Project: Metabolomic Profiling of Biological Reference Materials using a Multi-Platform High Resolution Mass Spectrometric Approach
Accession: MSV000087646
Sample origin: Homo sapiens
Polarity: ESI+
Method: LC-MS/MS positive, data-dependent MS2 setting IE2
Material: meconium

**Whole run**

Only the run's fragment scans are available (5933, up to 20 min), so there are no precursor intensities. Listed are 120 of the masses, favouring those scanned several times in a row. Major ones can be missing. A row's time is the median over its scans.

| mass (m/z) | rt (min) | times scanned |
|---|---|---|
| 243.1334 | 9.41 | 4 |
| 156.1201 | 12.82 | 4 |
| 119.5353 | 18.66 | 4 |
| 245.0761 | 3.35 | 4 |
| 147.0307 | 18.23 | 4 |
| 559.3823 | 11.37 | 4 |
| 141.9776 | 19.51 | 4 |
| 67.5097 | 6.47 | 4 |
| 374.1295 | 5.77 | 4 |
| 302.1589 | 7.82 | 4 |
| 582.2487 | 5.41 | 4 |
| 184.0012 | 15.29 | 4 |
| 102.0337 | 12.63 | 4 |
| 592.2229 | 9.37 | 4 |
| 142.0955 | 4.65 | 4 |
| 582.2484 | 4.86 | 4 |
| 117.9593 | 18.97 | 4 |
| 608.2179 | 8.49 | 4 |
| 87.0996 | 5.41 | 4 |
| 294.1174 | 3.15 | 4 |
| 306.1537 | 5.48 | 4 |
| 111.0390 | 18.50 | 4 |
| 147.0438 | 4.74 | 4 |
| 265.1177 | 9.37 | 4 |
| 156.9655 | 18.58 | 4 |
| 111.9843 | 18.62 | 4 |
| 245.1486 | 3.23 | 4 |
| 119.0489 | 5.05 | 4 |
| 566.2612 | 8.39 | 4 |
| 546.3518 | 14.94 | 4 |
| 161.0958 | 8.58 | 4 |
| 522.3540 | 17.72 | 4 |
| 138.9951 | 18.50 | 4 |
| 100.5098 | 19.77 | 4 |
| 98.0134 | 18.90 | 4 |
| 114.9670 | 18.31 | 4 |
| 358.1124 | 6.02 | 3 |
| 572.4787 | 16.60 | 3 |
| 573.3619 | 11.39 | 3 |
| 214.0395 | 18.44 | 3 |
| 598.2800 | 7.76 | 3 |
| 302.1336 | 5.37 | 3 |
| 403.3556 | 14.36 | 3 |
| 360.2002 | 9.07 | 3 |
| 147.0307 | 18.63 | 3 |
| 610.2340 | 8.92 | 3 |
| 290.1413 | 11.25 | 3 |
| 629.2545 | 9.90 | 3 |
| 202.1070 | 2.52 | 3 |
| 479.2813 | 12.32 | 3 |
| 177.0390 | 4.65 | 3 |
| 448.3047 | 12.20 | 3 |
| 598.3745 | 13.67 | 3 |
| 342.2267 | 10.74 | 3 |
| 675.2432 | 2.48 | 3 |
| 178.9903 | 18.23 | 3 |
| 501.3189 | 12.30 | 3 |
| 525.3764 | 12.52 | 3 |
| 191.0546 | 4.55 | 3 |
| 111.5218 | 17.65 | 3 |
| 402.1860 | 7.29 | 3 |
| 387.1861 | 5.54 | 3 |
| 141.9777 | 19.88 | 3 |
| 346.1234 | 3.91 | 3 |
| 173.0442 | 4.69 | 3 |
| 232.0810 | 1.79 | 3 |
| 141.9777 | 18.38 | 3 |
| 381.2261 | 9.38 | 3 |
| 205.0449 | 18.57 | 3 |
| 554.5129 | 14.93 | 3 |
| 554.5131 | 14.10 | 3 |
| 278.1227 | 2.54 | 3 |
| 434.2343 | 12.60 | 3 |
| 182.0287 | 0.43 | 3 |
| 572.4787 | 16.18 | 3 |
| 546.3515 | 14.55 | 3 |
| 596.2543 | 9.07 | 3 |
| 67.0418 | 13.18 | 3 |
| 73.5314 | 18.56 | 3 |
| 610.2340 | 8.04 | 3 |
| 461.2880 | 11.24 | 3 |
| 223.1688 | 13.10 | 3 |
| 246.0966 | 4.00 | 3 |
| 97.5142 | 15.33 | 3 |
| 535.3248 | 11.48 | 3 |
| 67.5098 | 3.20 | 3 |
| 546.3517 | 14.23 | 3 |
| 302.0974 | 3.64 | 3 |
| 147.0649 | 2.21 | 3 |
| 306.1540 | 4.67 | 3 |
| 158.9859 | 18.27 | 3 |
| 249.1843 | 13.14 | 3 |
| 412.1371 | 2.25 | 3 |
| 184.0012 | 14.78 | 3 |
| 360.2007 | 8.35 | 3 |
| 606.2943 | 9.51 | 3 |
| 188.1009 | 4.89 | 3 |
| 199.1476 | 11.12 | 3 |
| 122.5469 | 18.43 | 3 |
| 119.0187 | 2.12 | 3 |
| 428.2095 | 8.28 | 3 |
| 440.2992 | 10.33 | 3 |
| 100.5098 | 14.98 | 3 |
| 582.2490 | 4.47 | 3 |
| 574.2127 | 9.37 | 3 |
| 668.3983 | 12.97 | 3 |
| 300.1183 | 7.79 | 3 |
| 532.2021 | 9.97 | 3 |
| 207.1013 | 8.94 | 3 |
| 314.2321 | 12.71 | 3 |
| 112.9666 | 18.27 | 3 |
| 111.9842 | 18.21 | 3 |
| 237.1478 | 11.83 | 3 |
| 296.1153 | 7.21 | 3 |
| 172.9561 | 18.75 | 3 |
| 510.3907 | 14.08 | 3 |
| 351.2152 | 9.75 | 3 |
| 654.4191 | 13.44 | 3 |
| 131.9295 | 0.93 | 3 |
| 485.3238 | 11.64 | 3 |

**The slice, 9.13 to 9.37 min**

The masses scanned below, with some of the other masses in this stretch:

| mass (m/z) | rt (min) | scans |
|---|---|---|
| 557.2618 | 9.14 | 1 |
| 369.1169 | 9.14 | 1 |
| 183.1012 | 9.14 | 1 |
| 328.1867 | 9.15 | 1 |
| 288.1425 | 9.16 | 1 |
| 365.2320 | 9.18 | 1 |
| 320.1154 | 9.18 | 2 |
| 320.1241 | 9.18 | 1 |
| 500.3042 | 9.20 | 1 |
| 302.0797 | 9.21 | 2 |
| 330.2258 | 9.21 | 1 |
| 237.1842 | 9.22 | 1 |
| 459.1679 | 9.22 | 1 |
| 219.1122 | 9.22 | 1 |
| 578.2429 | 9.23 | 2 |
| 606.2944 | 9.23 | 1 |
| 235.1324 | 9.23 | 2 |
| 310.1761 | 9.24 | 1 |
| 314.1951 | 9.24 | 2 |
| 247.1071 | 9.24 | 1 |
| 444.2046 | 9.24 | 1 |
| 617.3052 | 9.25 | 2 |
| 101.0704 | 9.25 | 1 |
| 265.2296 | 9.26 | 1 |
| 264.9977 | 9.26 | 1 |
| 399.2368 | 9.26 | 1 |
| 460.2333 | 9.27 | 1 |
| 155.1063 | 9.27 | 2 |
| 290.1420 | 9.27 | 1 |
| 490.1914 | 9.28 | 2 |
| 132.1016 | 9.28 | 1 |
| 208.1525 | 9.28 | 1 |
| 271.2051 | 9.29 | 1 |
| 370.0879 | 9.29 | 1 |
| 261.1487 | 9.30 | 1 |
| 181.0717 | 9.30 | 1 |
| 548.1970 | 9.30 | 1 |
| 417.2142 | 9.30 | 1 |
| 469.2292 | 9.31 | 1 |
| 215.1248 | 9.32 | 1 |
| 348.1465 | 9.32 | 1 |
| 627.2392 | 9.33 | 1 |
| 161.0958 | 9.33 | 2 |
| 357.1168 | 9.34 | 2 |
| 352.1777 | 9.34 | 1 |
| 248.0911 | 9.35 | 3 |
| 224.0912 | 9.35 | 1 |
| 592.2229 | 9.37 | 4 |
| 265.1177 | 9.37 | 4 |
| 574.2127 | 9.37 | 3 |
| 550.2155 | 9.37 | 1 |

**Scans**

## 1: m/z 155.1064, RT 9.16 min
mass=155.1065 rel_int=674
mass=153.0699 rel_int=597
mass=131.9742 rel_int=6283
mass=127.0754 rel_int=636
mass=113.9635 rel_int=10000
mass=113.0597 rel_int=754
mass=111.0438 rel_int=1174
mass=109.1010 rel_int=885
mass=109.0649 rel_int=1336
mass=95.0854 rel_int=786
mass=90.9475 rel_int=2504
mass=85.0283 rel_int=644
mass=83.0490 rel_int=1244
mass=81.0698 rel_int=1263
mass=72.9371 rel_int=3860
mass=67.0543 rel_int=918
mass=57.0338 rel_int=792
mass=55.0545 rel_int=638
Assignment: Ion C9H15O2+, likely [M+H]+ of C9H14O2; structure open. Some main peaks are unassigned, so the spectrum may be mixed.

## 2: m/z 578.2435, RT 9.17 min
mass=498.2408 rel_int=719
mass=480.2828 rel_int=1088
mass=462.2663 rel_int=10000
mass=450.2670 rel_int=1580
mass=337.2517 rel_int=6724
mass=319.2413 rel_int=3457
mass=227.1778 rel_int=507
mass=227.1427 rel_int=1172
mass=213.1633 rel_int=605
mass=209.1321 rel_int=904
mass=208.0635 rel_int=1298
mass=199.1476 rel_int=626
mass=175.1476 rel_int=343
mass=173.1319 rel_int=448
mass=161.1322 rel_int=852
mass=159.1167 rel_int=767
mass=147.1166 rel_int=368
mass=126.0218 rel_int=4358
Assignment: The ion is C26H44NO9S2+. Confidence 1.00.
Assigned peaks:
- 450.2670: C25H40NO4S+ (CH4O5S lost)
- 337.2517: C24H33O+
- 319.2413: C24H31+
- 227.1427: C16H19O+
- 213.1633: C16H21+
- 209.1321: C16H17+
- 208.0635: C7H14NO4S+
- 199.1476: C15H19+
- 173.1319: C13H17+
- 161.1322: C12H17+
- 159.1167: C12H15+
- 126.0218: C2H8NO3S+

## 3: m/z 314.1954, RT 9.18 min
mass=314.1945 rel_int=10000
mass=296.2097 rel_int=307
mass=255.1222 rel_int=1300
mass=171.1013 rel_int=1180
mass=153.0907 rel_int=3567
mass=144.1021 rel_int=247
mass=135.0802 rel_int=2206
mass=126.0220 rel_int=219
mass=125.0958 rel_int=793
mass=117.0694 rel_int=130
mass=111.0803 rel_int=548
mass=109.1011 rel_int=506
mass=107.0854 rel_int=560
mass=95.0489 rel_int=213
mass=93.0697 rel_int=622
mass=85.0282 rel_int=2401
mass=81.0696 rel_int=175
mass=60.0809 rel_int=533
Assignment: Level 3: CAR 9:2;O | C16H27NO5 | [M+H]+.
Assigned peaks:
- 314.1945: C16H28NO5+ (precursor)
- 255.1222: C13H19O5+ (C3H9N lost)
- 171.1013: C9H15O3+ (C7H13NO2 lost)
- 153.0907: C9H13O2+ (C7H15NO3 lost)
- 144.1021: C7H14NO2+ (C9H14O3 lost)
- 135.0802: C9H11O+ (C7H17NO4 lost)
- 125.0958: C8H13O+ (C8H15NO4 lost)
- 111.0803: C7H11O+
- 109.1011: C8H13+
- 107.0854: C8H11+
- 95.0489: C6H7O+
- 93.0697: C7H9+
- 85.0282: C4H5O2+
- 81.0696: C6H9+
- 60.0809: C3H10N+

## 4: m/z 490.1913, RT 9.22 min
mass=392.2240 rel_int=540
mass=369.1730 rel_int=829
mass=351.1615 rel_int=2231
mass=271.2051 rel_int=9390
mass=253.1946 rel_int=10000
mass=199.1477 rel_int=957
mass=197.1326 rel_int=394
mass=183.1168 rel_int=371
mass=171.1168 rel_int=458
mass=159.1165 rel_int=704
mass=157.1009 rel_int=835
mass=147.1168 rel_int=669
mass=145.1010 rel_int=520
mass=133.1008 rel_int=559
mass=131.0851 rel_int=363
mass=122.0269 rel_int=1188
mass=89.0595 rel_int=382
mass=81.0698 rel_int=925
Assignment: Fragments with one fitting formula: 159.1165 C12H15+, 157.1009 C12H13+, 147.1168 C11H15+, 145.1010 C11H13+, 133.1008 C10H13+, 81.0698 C6H9+. No confident formula. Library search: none.

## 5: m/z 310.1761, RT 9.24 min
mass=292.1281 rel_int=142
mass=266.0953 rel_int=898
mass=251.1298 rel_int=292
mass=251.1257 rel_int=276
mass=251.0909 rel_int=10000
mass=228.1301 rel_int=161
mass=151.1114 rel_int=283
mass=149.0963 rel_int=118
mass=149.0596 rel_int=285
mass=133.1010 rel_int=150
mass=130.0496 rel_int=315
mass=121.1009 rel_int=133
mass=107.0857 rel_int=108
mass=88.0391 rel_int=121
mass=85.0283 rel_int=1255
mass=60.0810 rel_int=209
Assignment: Fragments with one fitting formula: 85.0283 C4H5O2+. Candidate ion formulas, none certain: C13H29NO5P+ 0.17. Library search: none.

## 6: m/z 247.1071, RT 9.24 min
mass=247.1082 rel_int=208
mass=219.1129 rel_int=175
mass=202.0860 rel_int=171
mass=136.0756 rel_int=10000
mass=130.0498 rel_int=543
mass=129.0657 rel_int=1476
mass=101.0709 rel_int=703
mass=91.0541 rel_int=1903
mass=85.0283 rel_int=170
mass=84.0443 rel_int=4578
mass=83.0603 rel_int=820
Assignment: [M+H-H2O]+ of C13H16N2O4, probably Phenylacetylglutamine, NC(=O)CCC(NC(=O)Cc1ccccc1)C(=O)O. Confidence 0.89.
Assigned peaks:
- 247.1082: C13H15N2O3+ (precursor)
- 136.0756: C8H10NO+ (piece *NC(=O)Cc1ccccc1)
- 130.0498: C5H8NO3+ (piece *C(CCC(N)=O)C(=O)O)
- 129.0657: C5H9N2O2+ (C8H6O lost)
- 101.0709: C4H9N2O+ (C9H6O2 lost)
- 91.0541: C7H7+ benzyl/tropylium
- 84.0443: C4H6NO+ (C9H9NO2 lost)
- 83.0603: C4H7N2+ (C9H8O3 lost)
Structure candidates, most likely first:
- Phenylacetylglutamine, NC(=O)CCC(NC(=O)Cc1ccccc1)C(=O)O as [M+H-H2O]+: 89%
- Antineoplaston A10, O=C1CCC(NC(=O)Cc2ccccc2)C(=O)N1 as [M+H]+: 7%
- none of these: 4%

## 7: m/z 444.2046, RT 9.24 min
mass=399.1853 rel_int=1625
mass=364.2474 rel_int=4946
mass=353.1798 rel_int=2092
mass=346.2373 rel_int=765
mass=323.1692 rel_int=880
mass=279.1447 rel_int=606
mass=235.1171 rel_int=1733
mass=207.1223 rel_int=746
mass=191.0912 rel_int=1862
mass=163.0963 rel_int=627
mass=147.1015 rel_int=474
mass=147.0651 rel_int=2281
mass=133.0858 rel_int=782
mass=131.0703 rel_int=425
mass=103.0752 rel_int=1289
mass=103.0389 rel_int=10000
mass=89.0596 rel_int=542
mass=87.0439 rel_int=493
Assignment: Precursor loses SO3 to 364.2474. Fragments with one fitting formula: 163.0963 C7H15O4+, 147.0651 C6H11O4+, 133.0858 C6H13O3+, 103.0752 C5H11O2+, 103.0389 C4H7O3+, 89.0596 C4H9O2+. No confident formula. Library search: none.

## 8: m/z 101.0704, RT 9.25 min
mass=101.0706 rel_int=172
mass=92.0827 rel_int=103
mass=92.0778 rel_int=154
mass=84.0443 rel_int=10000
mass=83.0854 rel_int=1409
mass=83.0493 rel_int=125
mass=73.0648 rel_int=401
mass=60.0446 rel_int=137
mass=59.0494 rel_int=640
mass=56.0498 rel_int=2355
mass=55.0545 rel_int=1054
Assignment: Ion C4H9N2O+, likely [M+H]+ of C4H8N2O; structure open. Confidence 0.82.
Assigned peaks:
- 101.0706: C4H9N2O+ (precursor)
- 84.0443: C4H6NO+ (NH3 lost)
- 59.0494: C3H7O+ (CH2N2 lost)
- 56.0498: C3H6N+ (CH3NO lost)

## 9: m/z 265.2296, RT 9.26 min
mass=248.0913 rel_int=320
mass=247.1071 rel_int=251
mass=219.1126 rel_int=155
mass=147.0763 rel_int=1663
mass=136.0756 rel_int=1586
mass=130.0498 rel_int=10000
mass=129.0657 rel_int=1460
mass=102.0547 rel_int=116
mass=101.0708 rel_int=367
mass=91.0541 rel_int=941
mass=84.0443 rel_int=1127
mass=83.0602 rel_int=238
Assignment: No confident formula. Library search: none.

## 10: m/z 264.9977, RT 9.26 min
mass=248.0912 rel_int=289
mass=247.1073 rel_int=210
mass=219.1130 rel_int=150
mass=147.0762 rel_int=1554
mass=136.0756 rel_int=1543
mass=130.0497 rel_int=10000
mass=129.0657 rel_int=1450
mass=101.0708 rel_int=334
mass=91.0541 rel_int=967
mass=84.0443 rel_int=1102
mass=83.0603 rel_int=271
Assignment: No confident formula. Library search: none.

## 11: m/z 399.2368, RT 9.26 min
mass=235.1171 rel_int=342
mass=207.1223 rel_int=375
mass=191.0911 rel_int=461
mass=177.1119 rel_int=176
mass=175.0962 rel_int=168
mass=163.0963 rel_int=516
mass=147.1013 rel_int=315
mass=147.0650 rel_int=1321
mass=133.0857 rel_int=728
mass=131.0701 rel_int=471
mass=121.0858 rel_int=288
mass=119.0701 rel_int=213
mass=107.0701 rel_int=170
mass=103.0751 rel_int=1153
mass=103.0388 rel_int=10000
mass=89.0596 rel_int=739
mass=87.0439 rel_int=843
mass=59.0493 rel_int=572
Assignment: Best ion formula, uncertain: C21H35O7+. Another ion of the same compound would help confirm this. Confidence 0.55.
Assigned peaks:
- 191.0911: C8H15O5+
- 163.0963: C7H15O4+
- 147.0650: C6H11O4+
- 133.0857: C6H13O3+
- 131.0701: C6H11O3+
- 103.0751: C5H11O2+
- 103.0388: C4H7O3+
- 89.0596: C4H9O2+
- 87.0439: C4H7O2+
- 59.0493: C3H7O+

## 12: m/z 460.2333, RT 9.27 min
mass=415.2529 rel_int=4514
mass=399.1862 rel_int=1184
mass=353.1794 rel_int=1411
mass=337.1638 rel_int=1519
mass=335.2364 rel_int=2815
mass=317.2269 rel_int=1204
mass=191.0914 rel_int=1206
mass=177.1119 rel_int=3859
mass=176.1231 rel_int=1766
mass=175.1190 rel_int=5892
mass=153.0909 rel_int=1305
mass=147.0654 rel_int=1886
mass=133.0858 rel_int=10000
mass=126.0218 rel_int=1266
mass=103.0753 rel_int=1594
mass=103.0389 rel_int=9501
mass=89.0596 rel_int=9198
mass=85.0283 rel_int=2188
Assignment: Fragments with one fitting formula: 133.0858 C6H13O3+, 103.0753 C5H11O2+, 103.0389 C4H7O3+, 89.0596 C4H9O2+, 85.0283 C4H5O2+. Often a marker: 133.0858 (polyethylene glycol unit), 89.0596 (polyethylene glycol unit); isomers are possible. No confident formula. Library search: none.

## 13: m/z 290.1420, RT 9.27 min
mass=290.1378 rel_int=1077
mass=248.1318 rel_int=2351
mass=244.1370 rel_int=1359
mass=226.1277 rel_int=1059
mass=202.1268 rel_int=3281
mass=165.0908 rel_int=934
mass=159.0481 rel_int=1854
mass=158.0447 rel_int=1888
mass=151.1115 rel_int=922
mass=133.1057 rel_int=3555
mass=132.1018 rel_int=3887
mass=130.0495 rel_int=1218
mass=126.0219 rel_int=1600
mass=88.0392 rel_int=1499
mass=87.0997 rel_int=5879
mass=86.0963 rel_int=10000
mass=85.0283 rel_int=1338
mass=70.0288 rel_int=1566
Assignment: Ion C12H21N2O6+, likely [M+H]+ of C12H20N2O6; structure open. The selected precursor is its M+1 isotope peak. Confidence 0.90.

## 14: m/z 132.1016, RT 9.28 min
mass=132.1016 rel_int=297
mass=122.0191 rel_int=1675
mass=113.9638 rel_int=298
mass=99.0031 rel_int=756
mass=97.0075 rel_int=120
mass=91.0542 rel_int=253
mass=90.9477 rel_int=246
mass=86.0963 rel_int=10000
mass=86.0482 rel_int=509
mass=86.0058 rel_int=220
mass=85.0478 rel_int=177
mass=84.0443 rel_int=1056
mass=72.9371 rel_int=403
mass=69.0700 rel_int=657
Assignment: Ion C6H14NO2+, likely [M+H]+ of C6H13NO2; structure open. Confidence 0.96. Likely class: Carboxylic acids and derivatives.
Assigned peaks:
- 132.1016: C6H14NO2+ (precursor)
- 86.0963: C5H12N+ (CH2O2 lost)
- 84.0443: C4H6NO+
- 69.0700: C5H9+ (CH5NO2 lost)
Structure candidates for C6H13NO2 [M+H]+, most likely first:
- Leucine, CC(C)CC(N)C(=O)O: 29%
- Isoleucine, CCC(C)C(N)C(=O)O: 13%
- Norleucine, CCCCC(N)C(=O)O: 3%
- none of these: 55%

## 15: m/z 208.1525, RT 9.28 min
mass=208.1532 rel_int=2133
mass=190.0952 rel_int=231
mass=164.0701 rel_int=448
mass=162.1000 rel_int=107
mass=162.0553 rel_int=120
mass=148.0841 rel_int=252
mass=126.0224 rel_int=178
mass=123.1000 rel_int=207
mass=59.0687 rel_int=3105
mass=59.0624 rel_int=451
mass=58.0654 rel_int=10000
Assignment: Tentatively Norlidocaine, CCNCC(=O)Nc1c(C)cccc1C (C12H18N2O, [M+H]+). The selected precursor is its M+1 isotope peak. Confidence 0.51.

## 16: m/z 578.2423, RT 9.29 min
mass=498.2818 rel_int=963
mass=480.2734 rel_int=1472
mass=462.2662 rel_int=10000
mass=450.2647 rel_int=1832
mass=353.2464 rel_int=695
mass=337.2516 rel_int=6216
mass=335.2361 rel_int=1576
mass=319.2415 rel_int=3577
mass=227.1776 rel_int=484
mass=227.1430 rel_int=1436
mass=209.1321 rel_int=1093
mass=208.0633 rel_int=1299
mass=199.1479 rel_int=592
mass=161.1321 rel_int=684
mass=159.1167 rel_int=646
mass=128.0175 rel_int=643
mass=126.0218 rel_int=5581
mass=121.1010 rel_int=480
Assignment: The ion is C26H44NO9S2+. Confidence 1.00. Likely class: Steroids and steroid derivatives.
Assigned peaks:
- 353.2464: C24H33O2+
- 337.2516: C24H33O+
- 335.2361: C24H31O+
- 319.2415: C24H31+
- 227.1430: C16H19O+
- 209.1321: C16H17+
- 208.0633: C7H14NO4S+
- 199.1479: C15H19+
- 161.1321: C12H17+
- 159.1167: C12H15+
- 126.0218: C2H8NO3S+
- 121.1010: C9H13+

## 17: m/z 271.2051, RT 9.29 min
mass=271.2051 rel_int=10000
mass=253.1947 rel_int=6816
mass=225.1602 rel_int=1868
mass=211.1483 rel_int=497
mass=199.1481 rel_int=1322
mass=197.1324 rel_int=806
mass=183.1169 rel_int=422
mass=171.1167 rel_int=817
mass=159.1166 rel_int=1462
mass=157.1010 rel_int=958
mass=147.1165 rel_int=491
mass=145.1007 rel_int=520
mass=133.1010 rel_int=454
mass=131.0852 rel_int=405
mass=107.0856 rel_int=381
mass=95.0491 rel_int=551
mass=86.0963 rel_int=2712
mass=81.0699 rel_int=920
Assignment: Precursor loses H2O to 253.1947. Fragments with one fitting formula: 171.1167 C13H15+, 159.1166 C12H15+, 157.1010 C12H13+, 147.1165 C11H15+, 145.1007 C11H13+, 133.1010 C10H13+, 131.0852 C10H11+, 107.0856 C8H11+, 95.0491 C6H7O+, 81.0699 C6H9+. No confident formula. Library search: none.

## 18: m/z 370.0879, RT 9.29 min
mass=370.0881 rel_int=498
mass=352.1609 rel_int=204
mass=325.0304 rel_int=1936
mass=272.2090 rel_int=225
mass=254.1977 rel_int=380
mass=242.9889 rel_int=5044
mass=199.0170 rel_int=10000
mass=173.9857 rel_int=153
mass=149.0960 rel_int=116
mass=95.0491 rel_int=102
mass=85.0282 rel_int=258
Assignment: Best ion formula, uncertain: C15H20N3O4S2+. Confidence 0.65.
Assigned peaks:
- 370.0881: C15H20N3O4S2+ (precursor)
- 325.0304: C13H13N2O4S2+ (C2H7N lost)
- 242.9889: C8H7N2O3S2+ (C7H13NO lost)

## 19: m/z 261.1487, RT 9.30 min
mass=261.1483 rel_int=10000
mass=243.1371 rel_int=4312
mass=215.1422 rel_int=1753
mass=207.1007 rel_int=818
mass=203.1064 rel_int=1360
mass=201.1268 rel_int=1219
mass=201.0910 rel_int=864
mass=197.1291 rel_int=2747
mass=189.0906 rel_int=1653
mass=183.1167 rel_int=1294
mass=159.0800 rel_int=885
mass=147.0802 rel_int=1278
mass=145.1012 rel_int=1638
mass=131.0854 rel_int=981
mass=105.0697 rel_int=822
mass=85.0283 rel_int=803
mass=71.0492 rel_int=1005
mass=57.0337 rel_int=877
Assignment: Precursor loses C2H4O2 to 201.1268. Fragments with one fitting formula: 145.1012 C11H13+, 131.0854 C10H11+, 105.0697 C8H9+, 85.0283 C4H5O2+, 71.0492 C4H7O+, 57.0337 C3H5O+. No confident formula. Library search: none.

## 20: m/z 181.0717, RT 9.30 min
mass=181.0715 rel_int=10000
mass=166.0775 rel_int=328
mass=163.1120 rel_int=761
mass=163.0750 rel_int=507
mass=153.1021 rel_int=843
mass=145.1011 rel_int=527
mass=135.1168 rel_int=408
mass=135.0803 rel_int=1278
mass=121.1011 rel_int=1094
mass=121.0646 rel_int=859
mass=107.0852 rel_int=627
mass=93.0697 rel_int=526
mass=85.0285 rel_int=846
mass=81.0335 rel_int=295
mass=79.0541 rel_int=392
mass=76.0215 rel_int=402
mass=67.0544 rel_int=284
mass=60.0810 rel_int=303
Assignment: Best ion formula, uncertain: C7H9N4O2+. The call may need more than this one scan.

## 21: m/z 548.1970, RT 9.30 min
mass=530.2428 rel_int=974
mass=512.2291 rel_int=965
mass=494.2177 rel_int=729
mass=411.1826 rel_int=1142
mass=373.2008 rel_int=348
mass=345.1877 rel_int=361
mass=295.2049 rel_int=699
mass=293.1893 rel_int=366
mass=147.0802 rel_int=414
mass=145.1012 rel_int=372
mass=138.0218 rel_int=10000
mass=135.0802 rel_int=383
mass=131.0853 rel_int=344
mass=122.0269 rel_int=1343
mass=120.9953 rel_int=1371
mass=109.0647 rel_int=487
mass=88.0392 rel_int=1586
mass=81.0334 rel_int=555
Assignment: Fragments with one fitting formula: 88.0392 C3H6NO2+, 81.0334 C5H5O+. No confident formula. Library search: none.

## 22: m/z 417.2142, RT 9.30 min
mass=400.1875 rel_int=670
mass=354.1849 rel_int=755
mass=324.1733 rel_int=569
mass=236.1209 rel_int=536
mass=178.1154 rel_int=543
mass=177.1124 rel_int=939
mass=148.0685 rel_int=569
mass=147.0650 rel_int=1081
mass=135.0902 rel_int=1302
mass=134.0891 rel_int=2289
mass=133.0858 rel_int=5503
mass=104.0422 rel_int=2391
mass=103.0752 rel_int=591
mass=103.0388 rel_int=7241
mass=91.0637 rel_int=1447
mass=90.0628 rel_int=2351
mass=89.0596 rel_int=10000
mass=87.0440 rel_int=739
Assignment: Likely magnesium adduct ion: MgC13H35N3O10+. Confidence 0.53.

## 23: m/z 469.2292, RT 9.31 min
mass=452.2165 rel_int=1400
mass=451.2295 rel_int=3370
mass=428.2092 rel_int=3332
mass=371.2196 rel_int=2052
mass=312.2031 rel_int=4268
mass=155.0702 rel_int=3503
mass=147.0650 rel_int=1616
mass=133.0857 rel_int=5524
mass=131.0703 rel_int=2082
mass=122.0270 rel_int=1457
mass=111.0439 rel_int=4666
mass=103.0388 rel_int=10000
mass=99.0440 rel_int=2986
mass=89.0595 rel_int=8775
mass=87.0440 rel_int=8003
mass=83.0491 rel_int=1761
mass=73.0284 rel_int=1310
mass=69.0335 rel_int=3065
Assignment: Fragments with one fitting formula: 155.0702 C8H11O3+, 147.0650 C6H11O4+, 133.0857 C6H13O3+, 131.0703 C6H11O3+, 111.0439 C6H7O2+, 103.0388 C4H7O3+, 99.0440 C5H7O2+, 89.0595 C4H9O2+, 87.0440 C4H7O2+, 83.0491 C5H7O+, 73.0284 C3H5O2+, 69.0335 C4H5O+. Often a marker: 133.0857 (polyethylene glycol unit), 89.0595 (polyethylene glycol unit); isomers are possible. No confident formula. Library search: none.

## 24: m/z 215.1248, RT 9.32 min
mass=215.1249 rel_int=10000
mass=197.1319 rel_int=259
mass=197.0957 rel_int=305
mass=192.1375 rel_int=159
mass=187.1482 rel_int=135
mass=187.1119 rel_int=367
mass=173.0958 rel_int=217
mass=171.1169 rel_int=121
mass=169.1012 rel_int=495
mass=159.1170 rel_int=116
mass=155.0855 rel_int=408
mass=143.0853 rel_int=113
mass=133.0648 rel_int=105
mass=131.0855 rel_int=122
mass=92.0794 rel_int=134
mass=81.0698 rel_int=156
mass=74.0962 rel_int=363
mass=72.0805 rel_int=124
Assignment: Fragments with one fitting formula: 74.0962 C4H12N+, 72.0805 C4H10N+. No confident formula. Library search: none.

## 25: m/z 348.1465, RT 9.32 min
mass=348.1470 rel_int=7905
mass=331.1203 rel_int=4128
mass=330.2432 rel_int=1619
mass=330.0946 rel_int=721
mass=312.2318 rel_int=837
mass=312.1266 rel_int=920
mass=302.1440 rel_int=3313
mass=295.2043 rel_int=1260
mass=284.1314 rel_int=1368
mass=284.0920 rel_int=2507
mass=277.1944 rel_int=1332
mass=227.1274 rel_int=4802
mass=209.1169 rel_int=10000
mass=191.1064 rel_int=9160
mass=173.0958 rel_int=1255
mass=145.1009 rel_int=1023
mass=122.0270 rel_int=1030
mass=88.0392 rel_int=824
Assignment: Ion C15H26NO6S+, likely [M+H]+ of C15H25NO6S; structure open. Confidence 0.95.
Assigned peaks:
- 348.1470: C15H26NO6S+ (precursor)
- 331.1203: C15H23O6S+ (NH3 lost)
- 312.1266: C15H22NO4S+ (2 H2O lost)
- 284.1314: C14H22NO3S+ (CH2O2 + H2O lost)
- 227.1274: C12H19O4+ (C3H7NO2S lost)
- 209.1169: C12H17O3+ (C3H9NO3S lost)
- 191.1064: C12H15O2+
- 173.0958: C12H13O+
- 145.1009: C11H13+
- 122.0270: C3H8NO2S+
- 88.0392: C3H6NO2+

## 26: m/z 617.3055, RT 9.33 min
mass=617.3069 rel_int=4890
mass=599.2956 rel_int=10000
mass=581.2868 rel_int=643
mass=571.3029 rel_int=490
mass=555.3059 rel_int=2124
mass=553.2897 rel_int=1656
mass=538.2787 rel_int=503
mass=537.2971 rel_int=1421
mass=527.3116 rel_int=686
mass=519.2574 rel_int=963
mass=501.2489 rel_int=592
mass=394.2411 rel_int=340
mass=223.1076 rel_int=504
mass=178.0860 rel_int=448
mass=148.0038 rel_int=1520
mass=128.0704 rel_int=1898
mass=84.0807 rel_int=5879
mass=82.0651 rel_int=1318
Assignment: Best ion formula, uncertain: C32H45N2O10+. Confidence 0.65.
Assigned peaks:
- 617.3069: C32H45N2O10+ (precursor)
- 599.2956: C32H43N2O9+ (H2O lost)
- 581.2868: C32H41N2O8+ (2 H2O lost)
- 571.3029: C31H43N2O8+ (CH2O2 lost)
- 555.3059: C31H43N2O7+ (CH2O3 lost)
- 553.2897: C31H41N2O7+ (CH2O2 + H2O lost)
- 538.2787: C31H40NO7+ (CH5NO3 lost)
- 537.2971: C31H41N2O6+ (CH4O4 lost)
- 527.3116: C30H43N2O6+ (C2H2O4 lost)
- 519.2574: C28H39O9+ (C4H6N2O lost)
- 501.2489: C28H37O8+ (C4H8N2O2 lost)
- 223.1076: C11H15N2O3+
- 178.0860: C10H12NO2+
- 128.0704: C6H10NO2+
- 84.0807: C5H10N+
- 82.0651: C5H8N+

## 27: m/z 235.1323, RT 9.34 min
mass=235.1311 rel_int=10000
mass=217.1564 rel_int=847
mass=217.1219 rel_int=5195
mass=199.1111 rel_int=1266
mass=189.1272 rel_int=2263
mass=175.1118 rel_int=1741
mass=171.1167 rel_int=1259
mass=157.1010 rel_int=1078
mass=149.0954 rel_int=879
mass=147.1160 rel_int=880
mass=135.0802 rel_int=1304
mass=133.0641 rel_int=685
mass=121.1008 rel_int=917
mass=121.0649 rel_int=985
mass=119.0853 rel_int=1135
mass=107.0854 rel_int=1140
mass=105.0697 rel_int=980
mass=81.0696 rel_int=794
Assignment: The ion is C14H19O3+. Confidence 1.00.
Assigned peaks:
- 235.1311: C14H19O3+ (precursor)
- 217.1219: C14H17O2+ (H2O lost)
- 199.1111: C14H15O+ (2 H2O lost)
- 189.1272: C13H17O+ (CH2O2 lost)
- 175.1118: C12H15O+ (C2H4O2 lost)
- 171.1167: C13H15+ (CH2O2 + H2O lost)
- 157.1010: C12H13+ (C2H6O3 lost)
- 149.0954: C10H13O+ (C4H6O2 lost)
- 147.1160: C11H15+ (C3H4O3 lost)
- 135.0802: C9H11O+ (C5H8O2 lost)
- 133.0641: C9H9O+ (C5H10O2 lost)
- 121.1008: C9H13+ (C5H6O3 lost)
- 121.0649: C8H9O+ (C6H10O2 lost)
- 119.0853: C9H11+ (C5H8O3 lost)
- 107.0854: C8H11+ (C6H8O3 lost)
- 105.0697: C8H9+ (C6H10O3 lost)
- 81.0696: C6H9+ (C8H10O3 lost)

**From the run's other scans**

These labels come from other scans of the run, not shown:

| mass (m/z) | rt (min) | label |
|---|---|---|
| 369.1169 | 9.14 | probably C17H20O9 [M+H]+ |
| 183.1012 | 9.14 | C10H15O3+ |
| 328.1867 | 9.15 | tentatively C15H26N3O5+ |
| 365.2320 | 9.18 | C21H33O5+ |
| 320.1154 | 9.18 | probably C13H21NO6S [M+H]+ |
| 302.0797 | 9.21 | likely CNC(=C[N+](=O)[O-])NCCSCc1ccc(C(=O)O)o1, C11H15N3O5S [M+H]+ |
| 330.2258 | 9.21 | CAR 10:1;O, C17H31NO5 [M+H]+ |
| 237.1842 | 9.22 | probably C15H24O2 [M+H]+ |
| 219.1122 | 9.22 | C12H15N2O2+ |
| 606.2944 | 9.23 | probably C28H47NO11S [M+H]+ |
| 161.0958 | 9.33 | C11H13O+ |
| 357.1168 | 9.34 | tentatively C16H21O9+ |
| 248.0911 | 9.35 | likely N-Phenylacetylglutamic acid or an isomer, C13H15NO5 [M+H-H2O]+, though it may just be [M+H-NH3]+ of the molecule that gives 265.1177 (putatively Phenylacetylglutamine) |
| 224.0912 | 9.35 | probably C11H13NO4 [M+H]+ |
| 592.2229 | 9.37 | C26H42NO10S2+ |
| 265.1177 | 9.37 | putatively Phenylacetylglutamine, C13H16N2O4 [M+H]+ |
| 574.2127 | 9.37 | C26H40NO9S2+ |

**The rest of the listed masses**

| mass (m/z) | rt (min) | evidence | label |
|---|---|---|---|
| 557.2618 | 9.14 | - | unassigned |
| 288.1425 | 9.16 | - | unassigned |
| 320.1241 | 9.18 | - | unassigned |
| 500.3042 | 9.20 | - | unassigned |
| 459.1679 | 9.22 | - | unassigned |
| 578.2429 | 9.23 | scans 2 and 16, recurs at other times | C26H44NO9S2+ (perhaps background, or a peak's tail) |
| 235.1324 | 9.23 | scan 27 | C14H19O3+ |
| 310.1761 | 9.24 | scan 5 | unassigned |
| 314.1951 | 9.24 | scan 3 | CAR 9:2;O, C16H27NO5 [M+H]+ |
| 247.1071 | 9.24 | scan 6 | likely Phenylacetylglutamine, C13H16N2O4 [M+H-H2O]+ |
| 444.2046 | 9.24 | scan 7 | unassigned |
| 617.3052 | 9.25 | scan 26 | tentatively C32H45N2O10+ |
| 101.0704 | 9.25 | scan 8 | probably C4H8N2O [M+H]+ |
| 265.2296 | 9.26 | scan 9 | unassigned |
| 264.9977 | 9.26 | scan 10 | unassigned |
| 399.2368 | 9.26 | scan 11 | tentatively C21H35O7+ |
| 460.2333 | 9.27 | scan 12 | unassigned |
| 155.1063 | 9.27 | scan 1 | probably C9H14O2 [M+H]+ (the spectrum may be mixed) |
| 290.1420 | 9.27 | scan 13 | perhaps an isotope peak of C12H21N2O6+ |
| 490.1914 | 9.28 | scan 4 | unassigned |
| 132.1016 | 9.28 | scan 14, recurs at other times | probably C6H13NO2 [M+H]+ (perhaps background, or a peak's tail) |
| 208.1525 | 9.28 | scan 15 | perhaps an isotope peak of C12H19N2O+ |
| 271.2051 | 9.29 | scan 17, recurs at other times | unassigned (perhaps background, or a peak's tail) |
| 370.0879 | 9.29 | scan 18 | tentatively C15H20N3O4S2+ |
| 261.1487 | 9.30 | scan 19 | unassigned |
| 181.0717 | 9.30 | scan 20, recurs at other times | tentatively C7H9N4O2+ (perhaps background, or a peak's tail) |
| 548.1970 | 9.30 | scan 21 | unassigned |
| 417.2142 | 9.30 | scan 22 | probably a magnesium adduct ion |
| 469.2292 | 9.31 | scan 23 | unassigned |
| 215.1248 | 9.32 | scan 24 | unassigned |
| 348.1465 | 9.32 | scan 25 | probably C15H25NO6S [M+H]+ |
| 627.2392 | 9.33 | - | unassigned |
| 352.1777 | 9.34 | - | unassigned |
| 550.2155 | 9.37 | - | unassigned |